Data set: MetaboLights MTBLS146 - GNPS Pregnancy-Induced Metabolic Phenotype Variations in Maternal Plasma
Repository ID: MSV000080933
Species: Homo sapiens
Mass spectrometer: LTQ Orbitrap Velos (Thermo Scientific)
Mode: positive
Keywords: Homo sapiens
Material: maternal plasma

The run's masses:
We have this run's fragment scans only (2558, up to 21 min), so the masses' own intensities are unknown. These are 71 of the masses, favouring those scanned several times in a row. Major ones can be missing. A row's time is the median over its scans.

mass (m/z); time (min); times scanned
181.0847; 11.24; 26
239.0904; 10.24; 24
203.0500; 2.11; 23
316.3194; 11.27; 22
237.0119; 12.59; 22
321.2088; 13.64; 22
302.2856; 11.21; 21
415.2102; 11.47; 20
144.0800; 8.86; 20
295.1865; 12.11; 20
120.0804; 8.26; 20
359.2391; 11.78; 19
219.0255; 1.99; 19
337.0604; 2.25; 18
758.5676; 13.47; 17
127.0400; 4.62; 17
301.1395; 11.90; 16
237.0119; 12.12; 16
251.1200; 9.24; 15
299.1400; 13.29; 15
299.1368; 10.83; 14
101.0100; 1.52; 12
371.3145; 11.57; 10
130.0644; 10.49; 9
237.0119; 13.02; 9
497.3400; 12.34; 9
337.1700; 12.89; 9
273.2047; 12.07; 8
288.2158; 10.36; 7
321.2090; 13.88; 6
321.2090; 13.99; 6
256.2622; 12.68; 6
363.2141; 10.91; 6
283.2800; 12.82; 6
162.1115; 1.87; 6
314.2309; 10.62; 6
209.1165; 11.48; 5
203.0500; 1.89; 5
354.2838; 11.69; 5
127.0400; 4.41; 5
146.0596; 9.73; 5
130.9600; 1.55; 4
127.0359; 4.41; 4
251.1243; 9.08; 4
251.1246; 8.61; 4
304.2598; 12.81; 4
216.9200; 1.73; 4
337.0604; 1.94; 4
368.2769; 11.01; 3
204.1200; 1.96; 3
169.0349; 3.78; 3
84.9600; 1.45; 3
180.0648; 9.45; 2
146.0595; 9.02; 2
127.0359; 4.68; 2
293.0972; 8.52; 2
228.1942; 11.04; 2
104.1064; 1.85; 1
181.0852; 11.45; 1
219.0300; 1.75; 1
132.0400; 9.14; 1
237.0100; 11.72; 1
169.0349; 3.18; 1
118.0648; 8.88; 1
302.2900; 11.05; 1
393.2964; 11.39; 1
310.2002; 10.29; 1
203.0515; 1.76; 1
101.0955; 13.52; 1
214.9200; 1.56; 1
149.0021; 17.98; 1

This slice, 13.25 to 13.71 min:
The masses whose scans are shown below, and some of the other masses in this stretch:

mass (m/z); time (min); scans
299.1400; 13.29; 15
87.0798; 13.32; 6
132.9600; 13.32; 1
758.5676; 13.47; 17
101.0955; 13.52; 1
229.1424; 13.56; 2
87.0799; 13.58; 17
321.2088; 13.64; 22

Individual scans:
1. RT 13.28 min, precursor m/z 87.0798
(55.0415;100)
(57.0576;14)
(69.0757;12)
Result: Ion formula C5H11O+; adduct and structure open. This scan alone may not settle the call. Much of the strong signal is not assigned to this ion.

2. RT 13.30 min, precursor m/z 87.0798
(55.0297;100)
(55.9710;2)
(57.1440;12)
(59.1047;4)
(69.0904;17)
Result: Ion formula C5H11O+; adduct and structure open. This scan alone may not settle the call. Much of the strong signal is not assigned to this ion.

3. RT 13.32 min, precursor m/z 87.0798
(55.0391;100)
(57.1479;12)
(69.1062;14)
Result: Ion formula C5H11O+; adduct and structure open. This scan alone may not settle the call. Much of the strong signal is not assigned to this ion.

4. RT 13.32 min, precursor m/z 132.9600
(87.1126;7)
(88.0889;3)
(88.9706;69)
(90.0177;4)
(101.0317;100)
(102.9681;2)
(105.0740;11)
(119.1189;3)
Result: Likely inorganic or metal-containing ion. This scan alone may not settle the call.

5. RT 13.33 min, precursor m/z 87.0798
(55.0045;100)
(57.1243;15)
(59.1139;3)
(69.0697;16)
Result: Ion formula C5H11O+; adduct and structure open. This scan alone may not settle the call. Much of the strong signal is not assigned to this ion.

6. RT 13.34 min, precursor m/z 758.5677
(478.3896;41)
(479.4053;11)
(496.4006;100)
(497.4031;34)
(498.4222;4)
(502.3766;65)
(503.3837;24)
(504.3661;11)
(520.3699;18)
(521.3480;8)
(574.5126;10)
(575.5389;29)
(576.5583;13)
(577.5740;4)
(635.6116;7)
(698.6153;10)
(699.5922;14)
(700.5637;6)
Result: Likely the lipid PC 34:2 (C42H80NO8P, [M+H]+). This scan alone may not settle the call.
Annotated peaks: 478.3896 C29H52NO4+; 496.4006 C29H54NO5+; 503.3837 C28H56O5P+; 575.5389 C38H71O3+; 700.5637 C40H79NO6P+

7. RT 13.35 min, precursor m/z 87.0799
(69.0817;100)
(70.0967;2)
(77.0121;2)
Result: Ion formula probably C5H11O+. This scan alone may not settle the call. Much of the strong signal is not assigned to this ion.

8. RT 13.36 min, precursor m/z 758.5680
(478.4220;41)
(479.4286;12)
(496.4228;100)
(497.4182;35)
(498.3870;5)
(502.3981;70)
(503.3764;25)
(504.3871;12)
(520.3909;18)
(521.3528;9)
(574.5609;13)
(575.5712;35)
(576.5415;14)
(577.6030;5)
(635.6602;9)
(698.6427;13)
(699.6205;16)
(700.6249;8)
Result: Ion formula probably C42H81NO8P+. This scan alone may not settle the call.
Annotated peaks: 497.4182 C30H57O5+; 498.3870 C25H57NO6P+; 502.3981 C28H57NO4P+

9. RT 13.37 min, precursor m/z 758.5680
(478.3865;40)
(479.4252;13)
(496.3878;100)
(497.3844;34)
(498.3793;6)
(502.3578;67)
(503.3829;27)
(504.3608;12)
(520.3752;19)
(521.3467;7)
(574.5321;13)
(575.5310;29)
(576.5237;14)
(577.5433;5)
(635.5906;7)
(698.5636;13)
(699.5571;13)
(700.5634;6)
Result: Ion formula probably C42H81NO8P+. This scan alone may not settle the call.

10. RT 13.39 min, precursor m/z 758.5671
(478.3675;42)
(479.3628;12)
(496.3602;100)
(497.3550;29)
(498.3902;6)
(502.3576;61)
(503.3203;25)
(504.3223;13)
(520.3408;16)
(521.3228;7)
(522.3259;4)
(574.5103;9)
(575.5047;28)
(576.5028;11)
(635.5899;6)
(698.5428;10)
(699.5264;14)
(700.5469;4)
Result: Ion formula probably C42H81NO8P+. This scan alone may not settle the call.

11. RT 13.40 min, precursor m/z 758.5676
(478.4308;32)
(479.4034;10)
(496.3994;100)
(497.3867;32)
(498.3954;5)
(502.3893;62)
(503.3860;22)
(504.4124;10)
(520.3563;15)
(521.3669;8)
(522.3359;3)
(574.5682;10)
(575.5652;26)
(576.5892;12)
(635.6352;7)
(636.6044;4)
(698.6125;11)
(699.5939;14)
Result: Ion formula probably C42H81NO8P+. This scan alone may not settle the call.
Annotated peaks: 496.3994 C29H54NO5+; 498.3954 C25H57NO6P+; 503.3860 C28H56O5P+

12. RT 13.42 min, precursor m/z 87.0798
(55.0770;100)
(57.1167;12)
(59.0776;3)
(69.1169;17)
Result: Ion formula probably C5H11O+. This scan alone may not settle the call. Much of the strong signal is not assigned to this ion.

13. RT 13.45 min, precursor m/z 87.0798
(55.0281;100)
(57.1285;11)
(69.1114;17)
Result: Ion formula probably C5H11O+. This scan alone may not settle the call. Much of the strong signal is not assigned to this ion.

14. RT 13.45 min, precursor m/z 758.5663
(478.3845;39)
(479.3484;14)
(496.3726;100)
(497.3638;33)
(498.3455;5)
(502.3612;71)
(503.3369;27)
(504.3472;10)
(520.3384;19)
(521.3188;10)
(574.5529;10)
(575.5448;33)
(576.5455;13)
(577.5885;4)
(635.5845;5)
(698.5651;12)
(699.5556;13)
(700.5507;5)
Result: A weak lead: PC 34:2, C42H80NO8P, [M+H]+. This scan alone may not settle the call.
Annotated peaks: 479.3484 C25H52O6P+; 496.3726 C25H55NO6P+; 502.3612 C27H53NO5P+; 504.3472 C26H51NO6P+; 520.3384 C26H51NO7P+; 521.3188 C26H50O8P+; 575.5448 C38H71O3+

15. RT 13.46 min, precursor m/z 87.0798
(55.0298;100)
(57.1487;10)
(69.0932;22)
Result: Ion formula probably C5H11O+. This scan alone may not settle the call. Much of the strong signal is not assigned to this ion.

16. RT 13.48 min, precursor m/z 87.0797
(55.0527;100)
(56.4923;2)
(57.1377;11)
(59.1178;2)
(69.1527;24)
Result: Ion C5H11O+, likely [M+H]+ of C5H10O; structure open. Class: Organooxygen compounds. This scan alone may not settle the call.
Annotated peaks: 55.0527 C4H7+
Candidates for C5H10O [M+H]+, with the chance of each: 6% Pentanal, CCCCC=O; 5% 2-Pentanone, CCCC(C)=O; 4% Isovaleraldehyde, CC(C)CC=O; 85% other

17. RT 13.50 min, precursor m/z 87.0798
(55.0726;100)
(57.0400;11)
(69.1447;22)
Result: Ion formula probably C5H11O+. This scan alone may not settle the call. Much of the strong signal is not assigned to this ion.

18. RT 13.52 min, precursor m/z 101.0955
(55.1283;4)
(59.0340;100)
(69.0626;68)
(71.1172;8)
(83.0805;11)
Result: Ion formula C6H13O+; adduct and structure open. This scan alone may not settle the call. Much of the strong signal is not assigned to this ion.

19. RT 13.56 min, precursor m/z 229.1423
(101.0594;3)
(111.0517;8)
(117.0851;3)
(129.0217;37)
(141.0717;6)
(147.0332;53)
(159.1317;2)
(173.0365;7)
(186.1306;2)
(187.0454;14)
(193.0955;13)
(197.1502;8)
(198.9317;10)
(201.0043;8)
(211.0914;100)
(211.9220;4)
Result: Ion formula probably C12H21O4+. This scan alone may not settle the call. Much of the strong signal is not assigned to this ion.

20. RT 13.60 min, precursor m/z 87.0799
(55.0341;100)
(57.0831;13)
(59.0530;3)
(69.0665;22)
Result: Ion formula probably C5H11O+. This scan alone may not settle the call. Much of the strong signal is not assigned to this ion.

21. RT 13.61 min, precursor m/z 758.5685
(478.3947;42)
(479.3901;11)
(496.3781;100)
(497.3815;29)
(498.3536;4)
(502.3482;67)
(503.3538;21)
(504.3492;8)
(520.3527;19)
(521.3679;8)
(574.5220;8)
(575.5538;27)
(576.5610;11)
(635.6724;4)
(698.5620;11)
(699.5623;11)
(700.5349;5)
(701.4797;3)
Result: A weak lead: PC 34:2, C42H80NO8P, [M+H]+. This scan alone may not settle the call.
Annotated peaks: 496.3781 C25H55NO6P+; 498.3536 C24H53NO7P+; 502.3482 C23H53NO8P+; 574.5220 C37H68NO3+; 575.5538 C35H76O3P+

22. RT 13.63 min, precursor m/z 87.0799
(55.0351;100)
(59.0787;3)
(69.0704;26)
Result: Ion formula probably C5H11O+. Much of the strong signal is not assigned to this ion.

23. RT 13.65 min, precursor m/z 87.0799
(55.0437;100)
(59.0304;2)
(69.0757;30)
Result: Ion formula C5H11O+; adduct and structure open. This scan alone may not settle the call. Much of the strong signal is not assigned to this ion.

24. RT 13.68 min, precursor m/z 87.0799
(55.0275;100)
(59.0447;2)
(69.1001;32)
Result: Ion formula probably C5H11O+. This scan alone may not settle the call. Much of the strong signal is not assigned to this ion.

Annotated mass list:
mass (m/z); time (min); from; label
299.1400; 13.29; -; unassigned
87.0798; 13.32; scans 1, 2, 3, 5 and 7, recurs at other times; probably C5H11O+ (the spectrum may be mixed) (perhaps background, or a peak's tail)
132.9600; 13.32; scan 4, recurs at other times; probably an inorganic or metal-containing ion (perhaps background, or a peak's tail)
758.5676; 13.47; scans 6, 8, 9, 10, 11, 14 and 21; likely PC 34:2, C42H80NO8P [M+H]+
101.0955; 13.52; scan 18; probably C6H13O+ (the spectrum may be mixed)
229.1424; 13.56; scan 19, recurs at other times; tentatively C12H21O4+ (the spectrum may be mixed) (perhaps background, or a peak's tail)
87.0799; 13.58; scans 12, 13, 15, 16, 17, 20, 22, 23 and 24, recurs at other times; probably C5H10O [M+H]+ (perhaps background, or a peak's tail)
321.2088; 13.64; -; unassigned